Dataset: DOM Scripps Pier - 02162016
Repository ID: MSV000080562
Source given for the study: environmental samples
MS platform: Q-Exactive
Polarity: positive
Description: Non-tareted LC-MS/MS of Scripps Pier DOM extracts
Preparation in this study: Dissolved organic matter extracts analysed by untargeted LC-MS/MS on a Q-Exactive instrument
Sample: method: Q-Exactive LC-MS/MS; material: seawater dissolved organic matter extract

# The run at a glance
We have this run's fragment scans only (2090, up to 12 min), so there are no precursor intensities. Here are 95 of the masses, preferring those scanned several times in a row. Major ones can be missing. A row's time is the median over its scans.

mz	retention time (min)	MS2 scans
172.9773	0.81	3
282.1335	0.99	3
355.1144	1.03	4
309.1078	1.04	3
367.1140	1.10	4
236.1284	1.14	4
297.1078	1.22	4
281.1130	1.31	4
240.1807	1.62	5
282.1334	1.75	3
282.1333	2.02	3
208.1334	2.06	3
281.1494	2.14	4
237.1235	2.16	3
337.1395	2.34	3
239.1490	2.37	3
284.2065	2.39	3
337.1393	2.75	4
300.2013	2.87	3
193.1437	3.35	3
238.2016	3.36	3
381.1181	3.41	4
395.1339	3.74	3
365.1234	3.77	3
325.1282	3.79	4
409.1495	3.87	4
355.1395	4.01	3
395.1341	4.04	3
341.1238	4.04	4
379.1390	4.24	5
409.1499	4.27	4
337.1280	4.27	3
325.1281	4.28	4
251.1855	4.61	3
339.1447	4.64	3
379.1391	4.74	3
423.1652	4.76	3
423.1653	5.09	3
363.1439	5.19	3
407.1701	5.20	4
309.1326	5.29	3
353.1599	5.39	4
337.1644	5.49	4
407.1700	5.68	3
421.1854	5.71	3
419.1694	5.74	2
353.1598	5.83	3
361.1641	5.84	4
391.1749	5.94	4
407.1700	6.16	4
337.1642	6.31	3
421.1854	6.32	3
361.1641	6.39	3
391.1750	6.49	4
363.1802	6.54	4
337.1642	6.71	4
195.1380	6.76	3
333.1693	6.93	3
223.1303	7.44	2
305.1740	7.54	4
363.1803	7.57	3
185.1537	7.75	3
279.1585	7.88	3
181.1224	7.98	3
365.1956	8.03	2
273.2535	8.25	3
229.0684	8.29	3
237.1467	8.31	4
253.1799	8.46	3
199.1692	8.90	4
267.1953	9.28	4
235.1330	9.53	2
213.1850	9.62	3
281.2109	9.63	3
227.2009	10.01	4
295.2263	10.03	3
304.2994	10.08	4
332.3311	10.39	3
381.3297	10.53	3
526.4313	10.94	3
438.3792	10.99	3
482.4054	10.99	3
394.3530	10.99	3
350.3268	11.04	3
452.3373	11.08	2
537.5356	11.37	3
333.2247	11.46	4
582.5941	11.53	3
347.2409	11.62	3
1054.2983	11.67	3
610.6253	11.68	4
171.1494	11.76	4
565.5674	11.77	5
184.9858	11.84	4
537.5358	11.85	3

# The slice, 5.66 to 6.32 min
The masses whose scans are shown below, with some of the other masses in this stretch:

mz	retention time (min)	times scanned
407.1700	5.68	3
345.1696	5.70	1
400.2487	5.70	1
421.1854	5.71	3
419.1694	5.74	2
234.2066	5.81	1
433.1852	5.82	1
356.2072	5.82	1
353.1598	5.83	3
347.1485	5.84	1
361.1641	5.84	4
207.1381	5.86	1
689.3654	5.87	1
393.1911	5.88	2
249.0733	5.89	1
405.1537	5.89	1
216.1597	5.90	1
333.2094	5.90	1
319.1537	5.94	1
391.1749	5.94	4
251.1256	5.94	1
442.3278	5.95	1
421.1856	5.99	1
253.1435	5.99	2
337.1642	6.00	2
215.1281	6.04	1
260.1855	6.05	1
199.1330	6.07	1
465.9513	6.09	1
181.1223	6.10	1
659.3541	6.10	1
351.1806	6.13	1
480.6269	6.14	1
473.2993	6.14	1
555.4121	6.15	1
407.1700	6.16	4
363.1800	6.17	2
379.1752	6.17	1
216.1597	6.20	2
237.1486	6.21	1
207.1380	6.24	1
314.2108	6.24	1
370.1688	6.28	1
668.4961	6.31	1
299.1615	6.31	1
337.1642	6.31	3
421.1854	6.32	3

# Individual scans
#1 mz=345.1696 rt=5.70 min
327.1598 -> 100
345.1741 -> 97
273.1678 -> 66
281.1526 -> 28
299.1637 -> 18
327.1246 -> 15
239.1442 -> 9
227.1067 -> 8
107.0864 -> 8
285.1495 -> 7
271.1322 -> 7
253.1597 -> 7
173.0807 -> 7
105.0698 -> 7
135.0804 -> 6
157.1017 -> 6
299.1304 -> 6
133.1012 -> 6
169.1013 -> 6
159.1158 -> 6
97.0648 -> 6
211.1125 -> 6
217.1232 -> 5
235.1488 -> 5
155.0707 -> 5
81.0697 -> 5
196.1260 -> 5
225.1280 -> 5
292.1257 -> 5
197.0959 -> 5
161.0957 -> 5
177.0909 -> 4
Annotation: Losses from the precursor: H2O to 327.1598, CH2O2 to 299.1637, CH2O2 + H2O to 281.1526. Small ions: 169.1013 C13H13+, 157.1017 C12H13+, 155.0707 C8H11O3+, 133.1012 C10H13+, 107.0864 C8H11+, 105.0698 C8H9+, 81.0697 C6H9+. Formula: undetermined. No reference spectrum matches.

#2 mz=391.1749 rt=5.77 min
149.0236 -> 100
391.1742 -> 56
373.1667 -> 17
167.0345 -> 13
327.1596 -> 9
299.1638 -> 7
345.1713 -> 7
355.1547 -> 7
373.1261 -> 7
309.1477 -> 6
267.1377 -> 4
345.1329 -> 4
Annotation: Ion C21H27O7+, likely [M+H]+ of C21H26O7; structure open.
Chance of each structure for C21H26O7 [M+H]+: Salvinorin B, COC(=O)C1CC(O)C(=O)C2C1(C)CCC1C(=O)OC(c3ccoc3)CC12C, p=24%; C=C1CC23CC1(O)CCC2C12C=COC(O1)C(C)(C(=O)OC)C2C3C(=O)OC, p=10%; CCOC(=O)C1CC(O)CC2C1C1CC3(OC(c4ccoc4)CC23C)C(=O)O1, p=6%; not listed, p=60%
Peak formulas, by exact mass: 391.1742 C21H27O7+ (precursor); 373.1667 C21H25O6+ (H2O lost); 355.1547 C21H23O5+ (2 H2O lost); 345.1713 C20H25O5+ (CH2O2 lost); 345.1329 C19H21O6+ (C2H6O lost); 327.1596 C20H23O4+ (CH2O2 + H2O lost); 309.1477 C20H21O3+; 299.1638 C19H23O3+ (C2H4O4 lost); 267.1377 C18H19O2+; 167.0345 C8H7O4+; 149.0236 C8H5O3+

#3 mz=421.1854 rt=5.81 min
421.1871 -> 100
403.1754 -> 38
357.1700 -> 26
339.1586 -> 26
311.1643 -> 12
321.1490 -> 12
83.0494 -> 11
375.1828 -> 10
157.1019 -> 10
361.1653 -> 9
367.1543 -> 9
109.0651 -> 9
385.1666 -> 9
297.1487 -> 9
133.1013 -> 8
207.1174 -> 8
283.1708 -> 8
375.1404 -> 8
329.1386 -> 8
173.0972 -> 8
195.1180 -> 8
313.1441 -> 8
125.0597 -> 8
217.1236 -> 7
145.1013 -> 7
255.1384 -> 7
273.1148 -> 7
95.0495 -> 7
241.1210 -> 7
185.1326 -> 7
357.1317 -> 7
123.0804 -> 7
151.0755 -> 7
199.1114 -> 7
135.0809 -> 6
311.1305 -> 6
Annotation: Ion C22H29O8+, likely [M+H]+ of C22H28O8; structure open.
Peak formulas, by exact mass: 421.1871 C22H29O8+ (precursor); 403.1754 C22H27O7+ (H2O lost); 385.1666 C22H25O6+ (2 H2O lost); 367.1543 C22H23O5+ (3 H2O lost); 361.1653 C20H25O6+ (C2H4O2 lost); 357.1700 C21H25O5+ (CH2O2 + H2O lost); 339.1586 C21H23O4+; 329.1386 C19H21O5+ (C3H8O3 lost); 321.1490 C21H21O3+; 313.1441 C19H21O4+; 311.1643 C20H23O3+; 297.1487 C19H21O3+; 283.1708 C19H23O2+; 255.1384 C17H19O2+; 217.1236 C14H17O2+; 207.1174 C16H15+; 199.1114 C14H15O+; 195.1180 C15H15+; 185.1326 C14H17+; 173.0972 C12H13O+; 157.1019 C12H13+; 151.0755 C9H11O2+; 145.1013 C11H13+; 135.0809 C9H11O+; 133.1013 C10H13+; 125.0597 C7H9O2+; 123.0804 C8H11O+; 109.0651 C7H9O+; 95.0495 C6H7O+; 83.0494 C5H7O+

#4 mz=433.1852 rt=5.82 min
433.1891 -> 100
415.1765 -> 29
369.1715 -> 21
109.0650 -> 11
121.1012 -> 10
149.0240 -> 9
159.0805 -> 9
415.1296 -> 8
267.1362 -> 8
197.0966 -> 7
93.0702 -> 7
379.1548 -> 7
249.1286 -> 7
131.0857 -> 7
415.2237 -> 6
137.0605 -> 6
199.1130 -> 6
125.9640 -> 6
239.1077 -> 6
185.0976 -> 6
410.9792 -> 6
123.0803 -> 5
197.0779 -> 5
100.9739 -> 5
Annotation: Best formula C23H28O8 as [M+H]+; not identified further.
Peak formulas, by exact mass: 433.1891 C23H29O8+ (precursor); 415.1765 C23H27O7+ (H2O lost); 379.1548 C23H23O5+ (3 H2O lost); 369.1715 C22H25O5+ (CH2O2 + H2O lost); 249.1286 C18H17O+; 239.1077 C16H15O2+; 199.1130 C14H15O+; 197.0966 C14H13O+; 159.0805 C11H11O+; 149.0240 C8H5O3+; 137.0605 C8H9O2+; 131.0857 C10H11+; 123.0803 C8H11O+; 121.1012 C9H13+; 109.0650 C7H9O+; 93.0702 C7H9+

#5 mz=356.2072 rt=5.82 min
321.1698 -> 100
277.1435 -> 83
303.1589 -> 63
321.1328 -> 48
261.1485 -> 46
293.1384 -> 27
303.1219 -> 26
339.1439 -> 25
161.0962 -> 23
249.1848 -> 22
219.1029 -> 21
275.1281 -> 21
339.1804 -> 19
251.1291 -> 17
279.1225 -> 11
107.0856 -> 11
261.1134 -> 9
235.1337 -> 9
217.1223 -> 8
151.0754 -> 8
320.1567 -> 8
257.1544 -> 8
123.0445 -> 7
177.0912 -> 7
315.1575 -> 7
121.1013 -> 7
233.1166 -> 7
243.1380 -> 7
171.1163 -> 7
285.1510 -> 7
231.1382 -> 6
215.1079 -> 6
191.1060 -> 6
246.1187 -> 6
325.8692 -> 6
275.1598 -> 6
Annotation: Ion C18H30NO6+, likely [M+NH4]+ of C18H26O6; structure open.
Peak formulas, by exact mass: 339.1804 C18H27O6+ (NH3 lost); 321.1698 C18H25O5+ (H2O + NH3 lost); 303.1589 C18H23O4+ (2 H2O + NH3 lost); 293.1384 C16H21O5+; 279.1225 C15H19O5+; 277.1435 C16H21O4+; 275.1281 C16H19O4+; 261.1485 C16H21O3+; 261.1134 C15H17O4+; 257.1544 C17H21O2+; 251.1291 C14H19O4+; 249.1848 C16H25O2+; 243.1380 C16H19O2+; 235.1337 C14H19O3+; 231.1382 C15H19O2+; 191.1060 C12H15O2+; 177.0912 C11H13O2+; 171.1163 C13H15+; 161.0962 C11H13O+; 151.0754 C9H11O2+; 123.0445 C7H7O2+; 121.1013 C9H13+; 107.0856 C8H11+

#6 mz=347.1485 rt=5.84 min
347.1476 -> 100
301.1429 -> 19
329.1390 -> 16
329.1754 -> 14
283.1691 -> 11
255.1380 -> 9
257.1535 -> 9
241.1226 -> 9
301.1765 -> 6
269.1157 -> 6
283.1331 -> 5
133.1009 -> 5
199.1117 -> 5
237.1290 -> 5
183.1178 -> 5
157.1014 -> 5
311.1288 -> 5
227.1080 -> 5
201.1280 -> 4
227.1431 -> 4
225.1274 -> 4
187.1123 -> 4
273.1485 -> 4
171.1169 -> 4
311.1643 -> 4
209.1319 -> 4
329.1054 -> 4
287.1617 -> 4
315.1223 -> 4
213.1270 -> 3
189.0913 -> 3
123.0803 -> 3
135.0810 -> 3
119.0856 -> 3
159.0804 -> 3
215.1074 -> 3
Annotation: The ion is C19H23O6+.
Peak formulas, by exact mass: 347.1476 C19H23O6+ (precursor); 329.1390 C19H21O5+ (H2O lost); 315.1223 C18H19O5+ (CH4O lost); 311.1288 C19H19O4+ (2 H2O lost); 301.1429 C18H21O4+ (CH2O2 lost); 283.1331 C18H19O3+ (CH2O2 + H2O lost); 273.1485 C17H21O3+ (C2H2O3 lost); 257.1535 C17H21O2+ (C2H2O4 lost); 255.1380 C17H19O2+ (C2H4O4 lost); 241.1226 C16H17O2+; 237.1290 C17H17O+; 227.1431 C16H19O+; 227.1080 C15H15O2+; 225.1274 C16H17O+; 215.1074 C14H15O2+; 213.1270 C15H17O+; 209.1319 C16H17+; 201.1280 C14H17O+; 199.1117 C14H15O+; 189.0913 C12H13O2+; 187.1123 C13H15O+; 183.1178 C14H15+; 171.1169 C13H15+; 159.0804 C11H11O+; 157.1014 C12H13+; 135.0810 C9H11O+; 133.1009 C10H13+; 123.0803 C8H11O+; 119.0856 C9H11+

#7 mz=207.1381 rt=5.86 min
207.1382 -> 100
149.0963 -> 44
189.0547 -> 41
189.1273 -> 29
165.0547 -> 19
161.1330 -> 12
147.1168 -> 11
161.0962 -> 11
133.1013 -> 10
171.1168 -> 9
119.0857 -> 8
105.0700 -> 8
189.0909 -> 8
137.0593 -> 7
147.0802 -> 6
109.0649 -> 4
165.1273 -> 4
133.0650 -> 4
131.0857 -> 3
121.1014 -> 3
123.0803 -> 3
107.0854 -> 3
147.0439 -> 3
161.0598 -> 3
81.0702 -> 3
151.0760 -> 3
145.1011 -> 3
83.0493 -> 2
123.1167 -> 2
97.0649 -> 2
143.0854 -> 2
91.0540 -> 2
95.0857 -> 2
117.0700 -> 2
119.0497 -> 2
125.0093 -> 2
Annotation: The ion is C13H19O2+.
Peak formulas, by exact mass: 207.1382 C13H19O2+ (precursor); 189.1273 C13H17O+ (H2O lost); 171.1168 C13H15+ (2 H2O lost); 165.1273 C11H17O+ (C2H2O lost); 161.1330 C12H17+ (CH2O2 lost); 161.0962 C11H13O+ (C2H6O lost); 151.0760 C9H11O2+ (C4H8 lost); 149.0963 C10H13O+ (C3H6O lost); 147.1168 C11H15+ (C2H4O2 lost); 147.0802 C10H11O+ (C3H8O lost); 145.1011 C11H13+ (C2H6O2 lost); 143.0854 C11H11+; 137.0593 C8H9O2+ (C5H10 lost); 133.1013 C10H13+ (C3H6O2 lost); 133.0650 C9H9O+ (C4H10O lost); 131.0857 C10H11+ (C3H8O2 lost); 123.1167 C9H15+ (C4H4O2 lost); 123.0803 C8H11O+ (C5H8O lost); 121.1014 C9H13+ (C4H6O2 lost); 119.0857 C9H11+ (C4H8O2 lost); 119.0497 C8H7O+ (C5H12O lost); 117.0700 C9H9+ (C4H10O2 lost); 109.0649 C7H9O+ (C6H10O lost); 107.0854 C8H11+; 105.0700 C8H9+; 97.0649 C6H9O+; 95.0857 C7H11+; 91.0540 C7H7+; 83.0493 C5H7O+; 81.0702 C6H9+

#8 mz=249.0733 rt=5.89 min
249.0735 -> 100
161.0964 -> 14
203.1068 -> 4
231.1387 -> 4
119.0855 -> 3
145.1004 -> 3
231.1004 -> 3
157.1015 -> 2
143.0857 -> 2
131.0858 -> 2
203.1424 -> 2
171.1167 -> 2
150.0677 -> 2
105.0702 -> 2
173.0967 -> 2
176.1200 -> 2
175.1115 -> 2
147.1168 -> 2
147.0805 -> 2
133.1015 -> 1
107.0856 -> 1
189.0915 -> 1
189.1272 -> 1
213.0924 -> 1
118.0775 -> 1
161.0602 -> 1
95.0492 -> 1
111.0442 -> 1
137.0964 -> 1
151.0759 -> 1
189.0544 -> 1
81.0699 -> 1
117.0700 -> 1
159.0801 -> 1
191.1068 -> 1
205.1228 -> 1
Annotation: Ion C11H14NaO5+, likely [M+Na]+ of C11H14O5; structure open. This ion alone may not settle the call.
Peak formulas, by exact mass: 249.0735 C11H14NaO5+ (precursor); 189.0544 C11H9O3+; 161.0602 C10H9O2+; 151.0759 C9H11O2+ (C2H3NaO3 lost); 150.0677 C9H10O2+•; 147.0805 C10H11O+; 137.0964 C9H13O+; 131.0858 C10H11+; 119.0855 C9H11+; 117.0700 C9H9+; 111.0442 C6H7O2+; 107.0856 C8H11+; 105.0702 C8H9+; 95.0492 C6H7O+; 81.0699 C6H9+

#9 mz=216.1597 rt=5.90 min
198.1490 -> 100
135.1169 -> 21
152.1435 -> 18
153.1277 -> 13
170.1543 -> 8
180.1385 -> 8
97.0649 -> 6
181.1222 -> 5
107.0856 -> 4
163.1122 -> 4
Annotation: Level 3: related to the [M+H]+ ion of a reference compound, CCCC(C)CC(CN)CC(=O)O, with +CO (+27.9949 Da). Ion C11H22NO3+, neutral C11H21NO3. The formula is firmer than the structure.
Peak formulas, by exact mass: 198.1490 C11H20NO2+ (H2O lost); 181.1222 C11H17O2+ (H2O + NH3 lost); 180.1385 C11H18NO+ (2 H2O lost); 170.1543 C10H20NO+ (CH2O2 lost); 163.1122 C11H15O+ (2 H2O + NH3 lost); 153.1277 C10H17O+ (CH5NO2 lost); 152.1435 C10H18N+ (CH2O2 + H2O lost); 135.1169 C10H15+; 107.0856 C8H11+; 97.0649 C6H9O+

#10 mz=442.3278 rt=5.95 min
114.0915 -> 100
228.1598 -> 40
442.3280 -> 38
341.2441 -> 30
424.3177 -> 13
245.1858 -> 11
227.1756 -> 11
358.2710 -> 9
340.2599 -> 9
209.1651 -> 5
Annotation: Ion C23H44N3O5+, likely [M+H]+ of C23H43N3O5; structure open.
Peak formulas, by exact mass: 442.3280 C23H44N3O5+ (precursor); 424.3177 C23H42N3O4+ (H2O lost); 358.2710 C18H36N3O4+ (C5H8O lost); 341.2441 C18H33N2O4+; 340.2599 C18H34N3O3+; 245.1858 C12H25N2O3+; 228.1598 C12H22NO3+; 227.1756 C12H23N2O2+; 209.1651 C12H21N2O+; 114.0915 C6H12NO+

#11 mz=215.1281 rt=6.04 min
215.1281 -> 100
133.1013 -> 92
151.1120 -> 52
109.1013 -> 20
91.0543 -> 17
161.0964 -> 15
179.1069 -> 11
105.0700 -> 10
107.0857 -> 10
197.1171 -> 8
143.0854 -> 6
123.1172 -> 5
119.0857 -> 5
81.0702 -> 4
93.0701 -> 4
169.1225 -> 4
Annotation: Tentative: 2-Undecenedioic acid (C11H18O4, [M+H]+), O=C(O)C=CCCCCCCCC(=O)O, or a close isomer. In shorthand, FA 11:2;O2.
Peak formulas, by exact mass: 215.1281 C11H19O4+ (precursor); 151.1120 C10H15O+ (CH2O2 + H2O lost); 133.1013 C10H13+; 123.1172 C9H15+ (C2H4O4 lost); 109.1013 C8H13+; 107.0857 C8H11+; 105.0700 C8H9+; 93.0701 C7H9+; 91.0543 C7H7+; 81.0702 C6H9+

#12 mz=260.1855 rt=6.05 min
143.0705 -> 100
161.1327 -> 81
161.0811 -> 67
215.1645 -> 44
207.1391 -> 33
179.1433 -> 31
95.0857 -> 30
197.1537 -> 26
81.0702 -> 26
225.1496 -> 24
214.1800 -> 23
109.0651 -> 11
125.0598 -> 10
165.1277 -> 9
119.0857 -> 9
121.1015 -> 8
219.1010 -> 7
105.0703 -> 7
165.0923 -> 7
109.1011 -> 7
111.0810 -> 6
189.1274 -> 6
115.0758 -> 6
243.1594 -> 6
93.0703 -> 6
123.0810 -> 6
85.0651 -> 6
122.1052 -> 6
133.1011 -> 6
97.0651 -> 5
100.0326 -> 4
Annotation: The ion is C13H26NO4+.
Peak formulas, by exact mass: 243.1594 C13H23O4+ (NH3 lost); 225.1496 C13H21O3+ (H2O + NH3 lost); 215.1645 C12H23O3+ (CH3NO lost); 214.1800 C12H24NO2+ (CH2O2 lost); 207.1391 C13H19O2+ (2 H2O + NH3 lost); 197.1537 C12H21O2+ (CH5NO2 lost); 189.1274 C13H17O+; 179.1433 C12H19O+; 165.1277 C11H17O+; 165.0923 C10H13O2+; 161.1327 C12H17+; 161.0811 C7H13O4+ (C6H13N lost); 143.0705 C7H11O3+; 133.1011 C10H13+; 125.0598 C7H9O2+; 123.0810 C8H11O+; 121.1015 C9H13+; 119.0857 C9H11+; 115.0758 C6H11O2+; 111.0810 C7H11O+; 109.1011 C8H13+; 109.0651 C7H9O+; 105.0703 C8H9+; 97.0651 C6H9O+; 95.0857 C7H11+; 93.0703 C7H9+; 85.0651 C5H9O+; 81.0702 C6H9+

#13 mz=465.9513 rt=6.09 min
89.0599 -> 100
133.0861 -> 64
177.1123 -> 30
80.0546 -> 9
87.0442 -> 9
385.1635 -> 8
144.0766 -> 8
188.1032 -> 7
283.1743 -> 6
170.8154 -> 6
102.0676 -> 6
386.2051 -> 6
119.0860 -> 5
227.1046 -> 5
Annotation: Small ions: 144.0766 C5H10N3O2+, 133.0861 C6H13O3+, 119.0860 C9H11+, 89.0599 C4H9O2+, 87.0442 C4H7O2+. Commonly read as 133.0861 (polyethylene glycol unit), 89.0599 (polyethylene glycol unit), though other structures fit. Formula: undetermined. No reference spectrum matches.

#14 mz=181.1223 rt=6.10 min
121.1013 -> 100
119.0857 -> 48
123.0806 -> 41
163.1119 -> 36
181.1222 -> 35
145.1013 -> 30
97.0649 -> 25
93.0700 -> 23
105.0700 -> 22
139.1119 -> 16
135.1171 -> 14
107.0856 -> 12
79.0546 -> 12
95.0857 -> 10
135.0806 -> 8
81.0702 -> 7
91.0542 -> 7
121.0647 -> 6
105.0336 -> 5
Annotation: The ion is C11H17O2+. Possibly formed in the source.
Peak formulas, by exact mass: 181.1222 C11H17O2+ (precursor); 163.1119 C11H15O+ (H2O lost); 145.1013 C11H13+ (2 H2O lost); 139.1119 C9H15O+ (C2H2O lost); 135.1171 C10H15+ (CH2O2 lost); 135.0806 C9H11O+ (C2H6O lost); 123.0806 C8H11O+ (C3H6O lost); 121.1013 C9H13+ (C2H4O2 lost); 121.0647 C8H9O+ (C3H8O lost); 119.0857 C9H11+ (C2H6O2 lost); 107.0856 C8H11+ (C3H6O2 lost); 105.0700 C8H9+ (C3H8O2 lost); 97.0649 C6H9O+ (C5H8O lost); 95.0857 C7H11+ (C4H6O2 lost); 93.0700 C7H9+ (C4H8O2 lost); 91.0542 C7H7+ (C4H10O2 lost); 81.0702 C6H9+; 79.0546 C6H7+

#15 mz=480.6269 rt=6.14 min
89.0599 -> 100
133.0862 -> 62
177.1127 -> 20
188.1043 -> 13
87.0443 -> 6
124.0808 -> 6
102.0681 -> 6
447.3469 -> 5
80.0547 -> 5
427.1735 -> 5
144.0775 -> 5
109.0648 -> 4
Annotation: Small ions: 133.0862 C6H13O3+, 89.0599 C4H9O2+, 87.0443 C4H7O2+. Commonly read as 133.0862 (polyethylene glycol unit), 89.0599 (polyethylene glycol unit), though other structures fit. Formula: undetermined. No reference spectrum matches.

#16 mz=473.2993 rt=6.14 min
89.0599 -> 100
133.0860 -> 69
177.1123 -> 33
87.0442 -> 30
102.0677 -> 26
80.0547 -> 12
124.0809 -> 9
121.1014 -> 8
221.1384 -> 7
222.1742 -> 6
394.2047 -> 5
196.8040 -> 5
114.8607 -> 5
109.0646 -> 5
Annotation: Small ions: 121.1014 C9H13+, 89.0599 C4H9O2+, 87.0442 C4H7O2+. Commonly read as 89.0599 (polyethylene glycol unit), though other structures fit. Formula: undetermined. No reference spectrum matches.

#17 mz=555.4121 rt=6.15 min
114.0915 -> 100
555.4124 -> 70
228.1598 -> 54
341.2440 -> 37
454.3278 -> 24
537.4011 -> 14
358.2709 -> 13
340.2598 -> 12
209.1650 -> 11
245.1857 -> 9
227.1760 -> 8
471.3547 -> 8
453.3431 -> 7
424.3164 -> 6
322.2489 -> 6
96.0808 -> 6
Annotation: Ion C29H55N4O6+, likely [M+H]+ of C29H54N4O6; structure open.
Chance of each structure for C29H54N4O6 [M+H]+: CCCCC(=O)NCCCCCC(=O)NCCCCCC(=O)NCCCCCC(=O)NCCCCCC(=O)O (in silico), p=16%; not listed, p=84%
Peak formulas, by exact mass: 555.4124 C29H55N4O6+ (precursor); 537.4011 C29H53N4O5+ (H2O lost); 471.3547 C24H47N4O5+ (C5H8O lost); 454.3278 C24H44N3O5+; 453.3431 C24H45N4O4+; 424.3164 C23H42N3O4+; 358.2709 C18H36N3O4+; 341.2440 C18H33N2O4+; 340.2598 C18H34N3O3+; 322.2489 C18H32N3O2+; 245.1857 C12H25N2O3+; 228.1598 C12H22NO3+; 227.1760 C12H23N2O2+; 209.1650 C12H21N2O+; 114.0915 C6H12NO+; 96.0808 C6H10N+

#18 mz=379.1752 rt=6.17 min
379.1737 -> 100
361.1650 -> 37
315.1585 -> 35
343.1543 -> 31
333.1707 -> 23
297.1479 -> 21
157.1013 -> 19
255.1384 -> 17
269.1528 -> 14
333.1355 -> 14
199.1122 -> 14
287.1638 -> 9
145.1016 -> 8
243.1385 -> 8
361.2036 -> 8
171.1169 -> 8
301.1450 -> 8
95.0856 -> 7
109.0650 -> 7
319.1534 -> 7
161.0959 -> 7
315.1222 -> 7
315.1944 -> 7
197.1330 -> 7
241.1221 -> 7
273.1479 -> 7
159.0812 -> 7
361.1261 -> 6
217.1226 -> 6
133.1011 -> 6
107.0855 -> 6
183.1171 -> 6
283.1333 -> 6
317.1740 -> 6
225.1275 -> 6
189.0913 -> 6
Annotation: Ion C20H27O7+, likely [M+H]+ of C20H26O7; structure open.
Peak formulas, by exact mass: 379.1737 C20H27O7+ (precursor); 361.1650 C20H25O6+ (H2O lost); 343.1543 C20H23O5+ (2 H2O lost); 333.1707 C19H25O5+ (CH2O2 lost); 319.1534 C18H23O5+ (C2H4O2 lost); 317.1740 C19H25O4+ (CH2O3 lost); 315.1585 C19H23O4+ (CH2O2 + H2O lost); 315.1222 C18H19O5+; 301.1450 C18H21O4+ (C2H6O3 lost); 297.1479 C19H21O3+; 287.1638 C18H23O3+ (C2H4O4 lost); 283.1333 C18H19O3+; 273.1479 C17H21O3+; 269.1528 C18H21O2+; 255.1384 C17H19O2+; 243.1385 C16H19O2+; 241.1221 C16H17O2+; 225.1275 C16H17O+; 217.1226 C14H17O2+; 199.1122 C14H15O+; 197.1330 C15H17+; 189.0913 C12H13O2+; 183.1171 C14H15+; 171.1169 C13H15+; 161.0959 C11H13O+; 159.0812 C11H11O+; 157.1013 C12H13+; 145.1016 C11H13+; 133.1011 C10H13+; 109.0650 C7H9O+; 107.0855 C8H11+; 95.0856 C7H11+

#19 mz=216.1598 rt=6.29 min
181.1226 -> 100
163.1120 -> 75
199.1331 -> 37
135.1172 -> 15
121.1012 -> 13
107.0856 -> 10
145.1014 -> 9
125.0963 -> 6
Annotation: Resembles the [M+NH4]+ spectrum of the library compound (CC(C)(O)C1CC=C(CCO)C(O)C1, m/z 218.1751); the precursor differs by -H2. Likely C11H18O3, observed as [M+NH4]+. The link is tentative.
Peak formulas, by exact mass: 181.1226 C11H17O2+ (H2O + NH3 lost); 163.1120 C11H15O+ (2 H2O + NH3 lost); 145.1014 C11H13+; 125.0963 C8H13O+ (C3H9NO2 lost); 121.1012 C9H13+; 107.0856 C8H11+

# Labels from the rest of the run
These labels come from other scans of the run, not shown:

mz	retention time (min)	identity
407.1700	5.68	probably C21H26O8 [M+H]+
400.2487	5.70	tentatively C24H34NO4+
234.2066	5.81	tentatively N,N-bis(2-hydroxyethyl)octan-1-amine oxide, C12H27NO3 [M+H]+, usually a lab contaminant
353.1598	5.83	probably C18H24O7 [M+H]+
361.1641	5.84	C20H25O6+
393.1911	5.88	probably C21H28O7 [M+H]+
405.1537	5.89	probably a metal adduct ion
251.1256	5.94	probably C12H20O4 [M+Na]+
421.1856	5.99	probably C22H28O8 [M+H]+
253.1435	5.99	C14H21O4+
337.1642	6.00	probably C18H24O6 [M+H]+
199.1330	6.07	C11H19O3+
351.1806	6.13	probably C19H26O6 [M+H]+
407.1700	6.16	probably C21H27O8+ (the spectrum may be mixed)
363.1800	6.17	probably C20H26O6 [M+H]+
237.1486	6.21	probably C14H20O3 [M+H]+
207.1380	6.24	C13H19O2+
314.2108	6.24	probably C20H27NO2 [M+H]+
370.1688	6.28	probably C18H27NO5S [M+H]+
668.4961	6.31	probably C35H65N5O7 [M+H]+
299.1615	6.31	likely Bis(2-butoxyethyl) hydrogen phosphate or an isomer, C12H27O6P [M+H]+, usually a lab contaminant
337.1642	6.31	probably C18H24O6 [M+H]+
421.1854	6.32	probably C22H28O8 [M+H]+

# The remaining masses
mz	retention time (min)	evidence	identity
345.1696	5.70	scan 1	unknown
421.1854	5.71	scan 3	probably C22H28O8 [M+H]+
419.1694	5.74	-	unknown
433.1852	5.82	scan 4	probably C23H28O8 [M+H]+
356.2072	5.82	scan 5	probably C18H26O6 [M+NH4]+
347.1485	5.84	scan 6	C19H23O6+
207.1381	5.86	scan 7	C13H19O2+
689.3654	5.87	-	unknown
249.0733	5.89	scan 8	probably C11H14O5 [M+Na]+
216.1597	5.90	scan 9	probably C11H21NO3 [M+H]+
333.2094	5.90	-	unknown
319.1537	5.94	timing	probably [M+H-H2O]+ of the molecule that gives 337.1642 (C18H24O6)
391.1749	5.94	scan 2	probably C21H26O7 [M+H]+
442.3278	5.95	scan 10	probably C23H43N3O5 [M+H]+
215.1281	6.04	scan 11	tentatively 2-Undecenedioic acid or an isomer, C11H18O4 [M+H]+
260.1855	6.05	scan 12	C13H26NO4+
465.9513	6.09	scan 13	unknown
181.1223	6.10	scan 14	C11H17O2+
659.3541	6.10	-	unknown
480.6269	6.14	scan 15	unknown
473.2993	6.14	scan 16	unknown
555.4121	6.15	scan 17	probably C29H54N4O6 [M+H]+
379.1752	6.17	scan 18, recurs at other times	probably C20H26O7 [M+H]+ (perhaps background, or a peak's tail)
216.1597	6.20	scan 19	probably C11H18O3 [M+NH4]+

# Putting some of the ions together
- At 6.00 min, 2 masses probably come from one molecule, C18H24O6: 337.1642 [M+H]+ and 319.1537 [M+H-H2O]+.